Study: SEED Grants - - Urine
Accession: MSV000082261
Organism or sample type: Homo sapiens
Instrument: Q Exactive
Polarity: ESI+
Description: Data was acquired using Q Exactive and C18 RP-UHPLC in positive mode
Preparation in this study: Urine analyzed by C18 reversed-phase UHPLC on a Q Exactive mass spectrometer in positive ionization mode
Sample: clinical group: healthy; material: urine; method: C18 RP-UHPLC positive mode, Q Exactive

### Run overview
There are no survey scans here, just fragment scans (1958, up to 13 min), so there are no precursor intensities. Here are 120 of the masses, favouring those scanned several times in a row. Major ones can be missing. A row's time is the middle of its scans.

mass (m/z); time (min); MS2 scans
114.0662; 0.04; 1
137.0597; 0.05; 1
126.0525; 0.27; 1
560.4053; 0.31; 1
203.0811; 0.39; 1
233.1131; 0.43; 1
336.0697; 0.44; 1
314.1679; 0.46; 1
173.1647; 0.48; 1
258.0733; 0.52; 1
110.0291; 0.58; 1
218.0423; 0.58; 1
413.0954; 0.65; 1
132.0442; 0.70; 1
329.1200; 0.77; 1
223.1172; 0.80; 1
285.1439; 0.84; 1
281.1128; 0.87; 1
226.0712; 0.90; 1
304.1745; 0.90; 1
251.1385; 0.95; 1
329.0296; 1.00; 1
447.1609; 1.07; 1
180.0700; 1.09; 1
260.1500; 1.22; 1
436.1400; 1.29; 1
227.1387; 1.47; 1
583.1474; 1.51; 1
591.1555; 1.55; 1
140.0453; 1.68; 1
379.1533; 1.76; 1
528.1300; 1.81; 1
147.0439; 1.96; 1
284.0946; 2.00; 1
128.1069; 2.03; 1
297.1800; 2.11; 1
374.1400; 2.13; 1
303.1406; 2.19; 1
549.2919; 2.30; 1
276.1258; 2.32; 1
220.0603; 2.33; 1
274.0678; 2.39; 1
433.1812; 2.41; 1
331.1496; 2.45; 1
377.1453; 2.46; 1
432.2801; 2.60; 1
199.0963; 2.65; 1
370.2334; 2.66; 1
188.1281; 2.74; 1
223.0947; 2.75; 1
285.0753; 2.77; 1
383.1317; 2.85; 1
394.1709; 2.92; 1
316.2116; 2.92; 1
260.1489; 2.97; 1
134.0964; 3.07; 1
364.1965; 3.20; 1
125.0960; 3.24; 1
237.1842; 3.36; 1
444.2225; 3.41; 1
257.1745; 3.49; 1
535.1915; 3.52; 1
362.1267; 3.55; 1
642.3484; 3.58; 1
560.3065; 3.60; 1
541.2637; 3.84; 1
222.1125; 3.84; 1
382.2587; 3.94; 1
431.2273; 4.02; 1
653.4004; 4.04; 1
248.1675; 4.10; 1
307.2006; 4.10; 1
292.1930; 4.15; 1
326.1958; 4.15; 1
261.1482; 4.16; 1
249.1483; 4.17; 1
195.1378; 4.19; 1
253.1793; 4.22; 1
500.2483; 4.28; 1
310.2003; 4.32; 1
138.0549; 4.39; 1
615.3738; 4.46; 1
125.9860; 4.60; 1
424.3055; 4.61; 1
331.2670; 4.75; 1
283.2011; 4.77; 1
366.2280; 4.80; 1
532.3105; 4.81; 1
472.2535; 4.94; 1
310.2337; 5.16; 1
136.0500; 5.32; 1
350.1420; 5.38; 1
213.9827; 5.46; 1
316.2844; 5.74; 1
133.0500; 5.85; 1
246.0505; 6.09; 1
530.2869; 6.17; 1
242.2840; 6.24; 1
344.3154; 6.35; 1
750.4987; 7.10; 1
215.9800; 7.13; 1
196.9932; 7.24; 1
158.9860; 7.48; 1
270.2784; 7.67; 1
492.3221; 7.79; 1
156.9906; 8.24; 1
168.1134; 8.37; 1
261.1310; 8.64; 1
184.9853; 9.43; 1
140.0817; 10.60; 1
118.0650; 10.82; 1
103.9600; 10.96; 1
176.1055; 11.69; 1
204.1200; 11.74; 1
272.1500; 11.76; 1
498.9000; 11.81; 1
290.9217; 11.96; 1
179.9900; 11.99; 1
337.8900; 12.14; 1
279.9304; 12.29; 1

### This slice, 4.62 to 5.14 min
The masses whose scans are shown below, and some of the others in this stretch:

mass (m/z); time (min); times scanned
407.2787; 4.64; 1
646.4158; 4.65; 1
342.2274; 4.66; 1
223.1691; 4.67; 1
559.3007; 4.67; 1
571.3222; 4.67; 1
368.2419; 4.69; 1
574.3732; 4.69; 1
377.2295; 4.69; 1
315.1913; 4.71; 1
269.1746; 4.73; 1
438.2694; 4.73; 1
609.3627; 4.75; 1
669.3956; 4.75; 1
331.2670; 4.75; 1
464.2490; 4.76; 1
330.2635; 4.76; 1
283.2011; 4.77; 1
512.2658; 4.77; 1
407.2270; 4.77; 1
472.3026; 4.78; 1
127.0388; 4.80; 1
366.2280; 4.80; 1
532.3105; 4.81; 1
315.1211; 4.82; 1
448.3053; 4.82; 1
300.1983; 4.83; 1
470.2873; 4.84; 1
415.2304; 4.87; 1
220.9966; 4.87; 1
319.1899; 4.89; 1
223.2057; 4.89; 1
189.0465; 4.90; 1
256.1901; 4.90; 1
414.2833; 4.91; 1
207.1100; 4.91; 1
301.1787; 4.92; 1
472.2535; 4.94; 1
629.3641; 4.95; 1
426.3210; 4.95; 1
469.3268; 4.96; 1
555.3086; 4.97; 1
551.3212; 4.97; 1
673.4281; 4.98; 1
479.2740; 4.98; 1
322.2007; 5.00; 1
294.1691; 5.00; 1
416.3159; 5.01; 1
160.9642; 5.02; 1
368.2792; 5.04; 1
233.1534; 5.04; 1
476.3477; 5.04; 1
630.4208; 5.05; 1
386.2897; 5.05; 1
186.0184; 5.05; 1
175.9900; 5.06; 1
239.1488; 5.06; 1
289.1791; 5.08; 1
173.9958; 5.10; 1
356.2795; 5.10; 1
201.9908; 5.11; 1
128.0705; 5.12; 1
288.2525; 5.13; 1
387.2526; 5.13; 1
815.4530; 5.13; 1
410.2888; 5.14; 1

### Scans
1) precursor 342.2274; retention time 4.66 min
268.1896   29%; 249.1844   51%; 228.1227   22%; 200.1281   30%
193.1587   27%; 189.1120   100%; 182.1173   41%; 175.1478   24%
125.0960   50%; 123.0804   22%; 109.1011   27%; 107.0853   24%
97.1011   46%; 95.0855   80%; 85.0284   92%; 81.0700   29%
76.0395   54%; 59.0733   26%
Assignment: A weak lead: FA 16:2;O2 amide of glycine, C18H31NO5, [M+H]+.
Peak assignments: 268.1896 = C15H26NO3+ | 249.1844 = C16H25O2+ | 228.1227 = C11H18NO4+ | 200.1281 = C10H18NO3+ | 193.1587 = C13H21O+ | 189.1120 = C9H17O4+ | 182.1173 = C10H16NO2+ | 175.1478 = C13H19+ | 125.0960 = C8H13O+ | 123.0804 = C8H11O+ | 109.1011 = C8H13+ | 107.0853 = C8H11+ | 97.1011 = C7H13+ | 95.0855 = C7H11+ | 85.0284 = C4H5O2+ | 81.0700 = C6H9+ | 76.0395 = C2H6NO2+

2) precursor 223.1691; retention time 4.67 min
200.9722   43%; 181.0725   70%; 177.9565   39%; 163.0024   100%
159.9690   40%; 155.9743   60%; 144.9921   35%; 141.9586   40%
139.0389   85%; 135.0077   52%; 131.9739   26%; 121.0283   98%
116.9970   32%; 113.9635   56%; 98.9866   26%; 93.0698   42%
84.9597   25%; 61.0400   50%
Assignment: Composition C14H23O2+; not identified further. This scan alone may not settle the call. Much of the strong signal is not assigned to this ion.

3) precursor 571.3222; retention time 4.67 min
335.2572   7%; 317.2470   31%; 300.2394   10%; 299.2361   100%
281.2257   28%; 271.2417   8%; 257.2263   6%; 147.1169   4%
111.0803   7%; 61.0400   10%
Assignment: By mass alone: 111.0803 C7H11O+. Ranked ion formulas (unconfirmed): C28H47N2O10+, score 0.39. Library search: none.

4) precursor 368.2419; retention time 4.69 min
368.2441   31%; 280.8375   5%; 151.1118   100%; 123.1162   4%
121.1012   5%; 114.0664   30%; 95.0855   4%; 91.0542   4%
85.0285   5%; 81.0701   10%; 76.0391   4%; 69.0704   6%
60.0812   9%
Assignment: Best ion formula, uncertain: C20H34NO5+.
Peak assignments: 368.2441 = precursor | 151.1118 = C10H15O+ | 123.1162 = C9H15+ | 121.1012 = C9H13+ | 95.0855 = C7H11+ | 91.0542 = C7H7+ | 85.0285 = C4H5O2+ | 81.0701 = C6H9+ | 76.0391 = C2H6NO2+ | 69.0704 = C5H9+ | 60.0812 = C3H10N+

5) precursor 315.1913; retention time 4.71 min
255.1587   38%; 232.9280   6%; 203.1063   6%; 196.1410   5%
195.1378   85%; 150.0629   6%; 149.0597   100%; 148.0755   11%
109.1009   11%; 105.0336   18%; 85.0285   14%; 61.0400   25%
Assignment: Ranked ion formulas (unconfirmed): C15H27N2O5+, score 0.56. Top candidate: [M+H]+ of C15H26N2O5. Assuming C15H27N2O5+: assigned product ions: 255.1587 C14H23O4+, 203.1063 C13H15O2+, 195.1378 C12H19O2+, 149.0597 C9H9O2+, 148.0755 C9H10NO+, 109.1009 C8H13+, 105.0336 C7H5O+, 85.0285 C4H5O2+. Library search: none.

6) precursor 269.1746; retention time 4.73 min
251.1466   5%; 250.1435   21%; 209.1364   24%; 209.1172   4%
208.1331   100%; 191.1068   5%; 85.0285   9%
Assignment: Composition C15H25O4+; not identified further. This scan alone may not settle the call. Much of the strong signal is not assigned to this ion.

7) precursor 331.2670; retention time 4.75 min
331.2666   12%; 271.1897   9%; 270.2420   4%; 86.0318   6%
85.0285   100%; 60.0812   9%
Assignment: Composition C18H36NO4+; not identified further. Class: Fatty Acyls. The selected precursor is its M+1 isotope peak.

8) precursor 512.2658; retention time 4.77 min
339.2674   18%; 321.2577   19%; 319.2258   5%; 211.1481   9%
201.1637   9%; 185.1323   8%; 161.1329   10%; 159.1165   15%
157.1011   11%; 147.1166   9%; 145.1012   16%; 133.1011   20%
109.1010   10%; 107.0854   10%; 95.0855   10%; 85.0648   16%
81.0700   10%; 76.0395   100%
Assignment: Likely formula C26H41NO7S ([M+H]+, ion C26H42NO7S+). Class: Steroids and steroid derivatives.
Structure candidates, most likely first: CC(CCC(=O)NCC(=O)O)C1CCC2C3CC=C4CC(OS(=O)(=O)O)CCC4(C)C3CCC12C as [M+H]+, p=27% | CC(CCC(=O)NCC(=O)O)C1CCC2C3C(O)CC4CC(OS(=O)(=O)O)CCC4(C)C3CCC12C as [M+H-H2O]+, p=5% | other, p=68%
Peak assignments: 339.2674 = C24H35O+ | 321.2577 = C24H33+ | 319.2258 = C20H31O3+ | 211.1481 = C16H19+ | 201.1637 = C15H21+ | 185.1323 = C14H17+ | 161.1329 = C12H17+ | 159.1165 = C12H15+ | 157.1011 = C12H13+ | 147.1166 = C11H15+ | 145.1012 = C11H13+ | 133.1011 = C10H13+ | 109.1010 = C8H13+ | 107.0854 = C8H11+ | 95.0855 = C7H11+ | 85.0648 = C5H9O+ | 81.0700 = C6H9+ | 76.0395 = C2H6NO2+

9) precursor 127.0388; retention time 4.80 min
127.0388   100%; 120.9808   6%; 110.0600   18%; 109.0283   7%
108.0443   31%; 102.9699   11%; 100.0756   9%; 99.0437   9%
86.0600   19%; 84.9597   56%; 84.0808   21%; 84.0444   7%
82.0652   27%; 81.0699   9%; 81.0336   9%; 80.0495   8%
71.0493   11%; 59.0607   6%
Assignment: Losses from the precursor: H2O to 109.0283, CO to 99.0437, CH2O2 to 81.0336. By mass alone: 109.0283 C6H5O2+, 81.0336 C5H5O+, 71.0493 C4H7O+. No confident formula. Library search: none.

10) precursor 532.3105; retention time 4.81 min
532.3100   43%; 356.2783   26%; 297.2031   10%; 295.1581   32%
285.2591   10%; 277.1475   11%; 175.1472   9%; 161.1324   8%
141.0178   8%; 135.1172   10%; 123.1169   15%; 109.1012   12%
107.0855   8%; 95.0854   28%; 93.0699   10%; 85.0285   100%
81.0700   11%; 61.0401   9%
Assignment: Best ion formula, uncertain: C26H46NO10+. This ion alone may not settle the call.
Peak assignments: 532.3100 = precursor | 356.2783 = C20H38NO4+ | 175.1472 = C13H19+ | 161.1324 = C12H17+ | 141.0178 = C6H5O4+ | 135.1172 = C10H15+ | 123.1169 = C9H15+ | 109.1012 = C8H13+ | 107.0855 = C8H11+ | 95.0854 = C7H11+ | 93.0699 = C7H9+ | 85.0285 = C4H5O2+ | 81.0700 = C6H9+

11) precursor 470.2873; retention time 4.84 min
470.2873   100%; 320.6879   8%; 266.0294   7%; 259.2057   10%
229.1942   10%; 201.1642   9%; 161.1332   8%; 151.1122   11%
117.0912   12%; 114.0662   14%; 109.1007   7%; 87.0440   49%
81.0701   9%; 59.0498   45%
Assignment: Likely formula C26H41NO5 ([M+Na]+, ion C26H41NNaO5+). Class: Steroids and steroid derivatives. This ion alone may not settle the call.
Peak assignments: 470.2873 = precursor | 259.2057 = C18H27O+ | 229.1942 = C17H25+ | 201.1642 = C15H21+ | 161.1332 = C12H17+ | 151.1122 = C10H15O+ | 117.0912 = C6H13O2+ | 109.1007 = C8H13+ | 87.0440 = C4H7O2+ | 81.0701 = C6H9+ | 59.0498 = C3H7O+

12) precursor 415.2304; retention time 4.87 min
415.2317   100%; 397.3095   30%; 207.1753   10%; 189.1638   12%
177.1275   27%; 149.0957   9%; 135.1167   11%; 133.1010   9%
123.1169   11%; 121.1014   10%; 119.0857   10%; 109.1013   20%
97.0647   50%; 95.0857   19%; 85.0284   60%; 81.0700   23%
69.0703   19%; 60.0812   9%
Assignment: Best ion formula, uncertain: C21H35O8+. This scan alone may not settle the call.
Peak assignments: 415.2317 = precursor | 189.1638 = C14H21+ | 177.1275 = C12H17O+ | 149.0957 = C10H13O+ | 135.1167 = C10H15+ | 133.1010 = C10H13+ | 123.1169 = C9H15+ | 121.1014 = C9H13+ | 119.0857 = C9H11+ | 109.1013 = C8H13+ | 97.0647 = C6H9O+ | 95.0857 = C7H11+ | 85.0284 = C4H5O2+ | 81.0700 = C6H9+ | 69.0703 = C5H9+

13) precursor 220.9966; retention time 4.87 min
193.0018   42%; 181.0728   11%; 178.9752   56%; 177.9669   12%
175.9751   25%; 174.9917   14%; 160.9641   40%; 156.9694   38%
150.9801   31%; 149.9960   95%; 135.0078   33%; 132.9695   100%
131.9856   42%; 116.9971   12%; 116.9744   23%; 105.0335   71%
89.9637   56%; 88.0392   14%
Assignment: Losses from the precursor: CO to 193.0018, CH3NO to 175.9751, CH2O2 to 174.9917. By mass alone: 88.0392 C3H6NO2+. No confident formula. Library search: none.

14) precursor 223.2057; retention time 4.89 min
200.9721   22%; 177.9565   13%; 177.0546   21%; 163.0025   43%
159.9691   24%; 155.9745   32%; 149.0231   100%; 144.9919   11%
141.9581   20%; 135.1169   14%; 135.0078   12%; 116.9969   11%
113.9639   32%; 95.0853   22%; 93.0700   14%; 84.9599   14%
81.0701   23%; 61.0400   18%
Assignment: Likely formula C15H26O ([M+H]+, ion C15H27O+). Much of the strong signal is not assigned to this ion.

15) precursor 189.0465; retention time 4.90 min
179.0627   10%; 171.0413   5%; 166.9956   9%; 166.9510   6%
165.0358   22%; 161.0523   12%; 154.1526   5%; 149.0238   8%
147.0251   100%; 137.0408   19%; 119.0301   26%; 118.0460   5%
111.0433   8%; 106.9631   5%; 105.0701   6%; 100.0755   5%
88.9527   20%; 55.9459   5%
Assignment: Losses from the precursor: CO to 161.0523. No confident formula. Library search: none.

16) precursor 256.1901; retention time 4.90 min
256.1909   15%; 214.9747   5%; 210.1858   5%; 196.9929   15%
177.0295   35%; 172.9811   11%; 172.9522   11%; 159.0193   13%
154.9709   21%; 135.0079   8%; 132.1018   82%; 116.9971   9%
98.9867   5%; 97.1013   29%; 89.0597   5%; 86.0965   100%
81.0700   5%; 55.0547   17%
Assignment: Likely formula C14H25NO3 ([M+H]+, ion C14H26NO3+). Class: Carboxylic acids and derivatives.
Peak assignments: 256.1909 = precursor | 210.1858 = C13H24NO+ | 132.1018 = C6H14NO2+ | 97.1013 = C7H13+ | 86.0965 = C5H12N+ | 81.0700 = C6H9+ | 55.0547 = C4H7+

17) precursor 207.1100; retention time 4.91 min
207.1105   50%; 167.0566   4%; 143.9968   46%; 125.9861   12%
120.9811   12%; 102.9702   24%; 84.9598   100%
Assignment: Best ion formula, uncertain: C9H16N2NaO2+. This ion alone may not settle the call. Much of the strong signal is not assigned to this ion.

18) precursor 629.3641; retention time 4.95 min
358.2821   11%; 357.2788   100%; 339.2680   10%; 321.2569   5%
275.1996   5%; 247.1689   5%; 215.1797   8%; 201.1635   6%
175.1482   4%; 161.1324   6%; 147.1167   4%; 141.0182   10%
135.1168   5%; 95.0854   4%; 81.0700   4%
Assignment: By mass alone: 161.1324 C12H17+, 135.1168 C10H15+. Ranked ion formulas (unconfirmed): C31H53N2O11+, score 0.30. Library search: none.

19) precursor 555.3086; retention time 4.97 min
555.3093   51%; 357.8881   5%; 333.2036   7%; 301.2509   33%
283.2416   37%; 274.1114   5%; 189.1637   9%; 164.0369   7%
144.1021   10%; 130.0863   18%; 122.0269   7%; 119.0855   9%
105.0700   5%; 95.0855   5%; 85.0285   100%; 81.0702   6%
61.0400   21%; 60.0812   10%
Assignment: By mass alone: 144.1021 C7H14NO2+, 130.0863 C6H12NO2+, 119.0855 C9H11+, 105.0700 C8H9+, 95.0855 C7H11+, 85.0285 C4H5O2+, 81.0702 C6H9+, 60.0812 C3H10N+. No confident formula. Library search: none.

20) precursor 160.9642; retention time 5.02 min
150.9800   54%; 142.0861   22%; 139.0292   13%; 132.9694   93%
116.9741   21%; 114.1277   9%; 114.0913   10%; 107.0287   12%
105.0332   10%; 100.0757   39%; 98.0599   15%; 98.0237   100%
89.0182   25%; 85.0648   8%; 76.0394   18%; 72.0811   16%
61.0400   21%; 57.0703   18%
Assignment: Losses from the precursor: CO to 132.9694, CO2 to 116.9741. No confident formula. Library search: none.

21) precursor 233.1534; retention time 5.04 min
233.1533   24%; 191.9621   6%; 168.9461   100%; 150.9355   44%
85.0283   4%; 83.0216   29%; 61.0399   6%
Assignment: Composition C15H21O2+; not identified further. This scan alone may not settle the call. Much of the strong signal is not assigned to this ion.

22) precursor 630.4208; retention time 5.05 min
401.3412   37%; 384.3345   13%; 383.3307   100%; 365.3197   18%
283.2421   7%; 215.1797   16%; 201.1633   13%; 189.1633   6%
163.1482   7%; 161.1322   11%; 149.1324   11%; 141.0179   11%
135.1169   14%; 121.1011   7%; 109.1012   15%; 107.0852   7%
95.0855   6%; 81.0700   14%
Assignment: Likely formula C33H56O10 ([M+NH4]+, ion C33H60NO10+). Class: Steroids and steroid derivatives.
Peak assignments: 401.3412 = C27H45O2+ | 283.2421 = C21H31+ | 215.1797 = C16H23+ | 201.1633 = C15H21+ | 189.1633 = C14H21+ | 163.1482 = C12H19+ | 161.1322 = C12H17+ | 149.1324 = C11H17+ | 141.0179 = C6H5O4+ | 135.1169 = C10H15+ | 121.1011 = C9H13+ | 109.1012 = C8H13+ | 107.0852 = C8H11+ | 95.0855 = C7H11+ | 81.0700 = C6H9+

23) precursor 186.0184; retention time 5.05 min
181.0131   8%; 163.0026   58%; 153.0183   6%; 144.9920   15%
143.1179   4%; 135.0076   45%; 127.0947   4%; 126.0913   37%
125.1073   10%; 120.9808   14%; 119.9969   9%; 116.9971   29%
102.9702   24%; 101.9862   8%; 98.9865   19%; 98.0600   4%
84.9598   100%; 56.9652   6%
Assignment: No confident formula. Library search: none.

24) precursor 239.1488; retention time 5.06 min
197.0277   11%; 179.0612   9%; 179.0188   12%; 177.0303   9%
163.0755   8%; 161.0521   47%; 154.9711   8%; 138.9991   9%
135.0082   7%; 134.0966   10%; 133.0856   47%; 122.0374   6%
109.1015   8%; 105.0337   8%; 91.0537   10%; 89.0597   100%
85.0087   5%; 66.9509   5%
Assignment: Tentatively pentaethylene glycol, OCCOCCOCCOCCOCCO (C10H22O6, [M+H]+).
Structure candidates for C10H22O6 [M+H]+, most likely first: pentaethylene glycol, OCCOCCOCCOCCOCCO, p=52% | other, p=48%
Peak assignments: 133.0856 = C6H13O3+ | 109.1015 = C8H13+ | 105.0337 = C7H5O+ | 91.0537 = C7H7+ | 89.0597 = C4H9O2+

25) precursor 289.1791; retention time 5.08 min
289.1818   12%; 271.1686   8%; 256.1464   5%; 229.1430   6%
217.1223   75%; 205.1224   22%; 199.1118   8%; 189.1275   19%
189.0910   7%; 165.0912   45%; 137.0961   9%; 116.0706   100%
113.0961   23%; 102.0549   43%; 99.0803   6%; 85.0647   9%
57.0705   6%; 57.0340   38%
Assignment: Best ion formula, uncertain: C18H25O3+.
Peak assignments: 289.1818 = precursor | 271.1686 = C18H23O2+ | 217.1223 = C14H17O2+ | 205.1224 = C13H17O2+ | 199.1118 = C14H15O+ | 189.1275 = C13H17O+ | 189.0910 = C12H13O2+ | 165.0912 = C10H13O2+ | 137.0961 = C9H13O+ | 113.0961 = C7H13O+ | 99.0803 = C6H11O+ | 85.0647 = C5H9O+ | 57.0705 = C4H9+ | 57.0340 = C3H5O+

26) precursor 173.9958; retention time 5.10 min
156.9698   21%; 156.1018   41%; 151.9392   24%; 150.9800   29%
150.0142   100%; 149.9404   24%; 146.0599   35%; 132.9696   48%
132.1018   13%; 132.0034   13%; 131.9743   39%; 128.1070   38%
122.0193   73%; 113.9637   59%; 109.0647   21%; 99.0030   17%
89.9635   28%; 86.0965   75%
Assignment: Losses from the precursor: NH3 to 156.9698. No confident formula. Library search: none.

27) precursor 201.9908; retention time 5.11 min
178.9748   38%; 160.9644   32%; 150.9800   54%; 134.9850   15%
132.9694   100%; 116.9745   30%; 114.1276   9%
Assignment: Likely inorganic or metal-containing ion.

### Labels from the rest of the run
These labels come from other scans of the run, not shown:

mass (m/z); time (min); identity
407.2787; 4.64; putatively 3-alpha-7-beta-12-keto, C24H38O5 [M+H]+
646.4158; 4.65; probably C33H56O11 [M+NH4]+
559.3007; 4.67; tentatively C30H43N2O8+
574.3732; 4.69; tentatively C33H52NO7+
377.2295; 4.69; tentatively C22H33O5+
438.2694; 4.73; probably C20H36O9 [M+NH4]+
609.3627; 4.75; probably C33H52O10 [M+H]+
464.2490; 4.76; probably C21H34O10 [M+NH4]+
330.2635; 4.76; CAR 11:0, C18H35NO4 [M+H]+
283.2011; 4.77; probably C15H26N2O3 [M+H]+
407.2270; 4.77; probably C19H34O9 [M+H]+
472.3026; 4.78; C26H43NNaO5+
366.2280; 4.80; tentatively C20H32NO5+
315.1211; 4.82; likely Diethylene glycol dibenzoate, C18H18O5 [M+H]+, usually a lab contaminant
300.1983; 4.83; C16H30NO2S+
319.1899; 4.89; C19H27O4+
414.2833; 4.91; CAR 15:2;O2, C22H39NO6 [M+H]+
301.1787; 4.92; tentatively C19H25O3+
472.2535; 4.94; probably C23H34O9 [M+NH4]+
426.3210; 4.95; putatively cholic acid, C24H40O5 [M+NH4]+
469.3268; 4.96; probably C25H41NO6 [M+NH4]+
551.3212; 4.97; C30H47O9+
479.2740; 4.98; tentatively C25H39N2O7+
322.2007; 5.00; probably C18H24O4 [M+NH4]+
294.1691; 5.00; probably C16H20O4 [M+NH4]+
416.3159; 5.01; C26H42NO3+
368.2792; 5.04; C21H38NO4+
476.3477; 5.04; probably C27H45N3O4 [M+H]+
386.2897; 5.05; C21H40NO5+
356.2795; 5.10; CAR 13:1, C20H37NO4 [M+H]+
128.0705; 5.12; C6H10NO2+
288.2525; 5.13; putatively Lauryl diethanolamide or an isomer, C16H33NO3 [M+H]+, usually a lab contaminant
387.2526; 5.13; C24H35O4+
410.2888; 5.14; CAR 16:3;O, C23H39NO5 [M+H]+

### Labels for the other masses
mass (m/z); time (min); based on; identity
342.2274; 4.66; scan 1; tentatively FA 16:2;O2 amide of glycine, C18H31NO5 [M+H]+
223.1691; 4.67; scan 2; probably C14H23O2+ (the spectrum may be mixed)
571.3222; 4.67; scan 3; unlabelled
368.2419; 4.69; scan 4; tentatively C20H34NO5+
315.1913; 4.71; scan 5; unlabelled
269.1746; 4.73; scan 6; probably C15H25O4+ (the spectrum may be mixed)
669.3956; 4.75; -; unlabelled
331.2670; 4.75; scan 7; perhaps an isotope peak of C18H36NO4+
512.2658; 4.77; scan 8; probably C26H41NO7S [M+H]+
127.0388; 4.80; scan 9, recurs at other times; unlabelled (perhaps background, or a peak's tail)
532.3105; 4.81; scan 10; tentatively C26H46NO10+
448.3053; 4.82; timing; probably [M+H]+ of the molecule that gives 470.2873 (C26H41NO5)
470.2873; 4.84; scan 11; probably C26H41NO5 [M+Na]+
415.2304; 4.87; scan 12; tentatively C21H35O8+
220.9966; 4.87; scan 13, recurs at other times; unlabelled (perhaps background, or a peak's tail)
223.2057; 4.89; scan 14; probably C15H26O [M+H]+ (the spectrum may be mixed)
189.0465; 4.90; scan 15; unlabelled
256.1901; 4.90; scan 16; probably C14H25NO3 [M+H]+
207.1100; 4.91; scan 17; tentatively C9H16N2NaO2+ (the spectrum may be mixed)
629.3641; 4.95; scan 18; unlabelled
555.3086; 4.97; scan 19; unlabelled
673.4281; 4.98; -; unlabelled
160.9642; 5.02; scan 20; unlabelled
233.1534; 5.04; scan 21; probably C15H21O2+ (the spectrum may be mixed)
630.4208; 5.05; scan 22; probably C33H56O10 [M+NH4]+
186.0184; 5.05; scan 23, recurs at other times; unlabelled (perhaps background, or a peak's tail)
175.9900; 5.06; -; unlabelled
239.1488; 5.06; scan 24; tentatively pentaethylene glycol, C10H22O6 [M+H]+, usually a lab contaminant
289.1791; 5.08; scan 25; tentatively C18H25O3+
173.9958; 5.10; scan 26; unlabelled
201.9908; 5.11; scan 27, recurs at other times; probably an inorganic or metal-containing ion (perhaps background, or a peak's tail)
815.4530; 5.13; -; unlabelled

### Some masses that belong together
- At 4.84 min, 2 masses probably come from one molecule, C26H41NO5: 470.2873 [M+Na]+ and 448.3053 [M+H]+.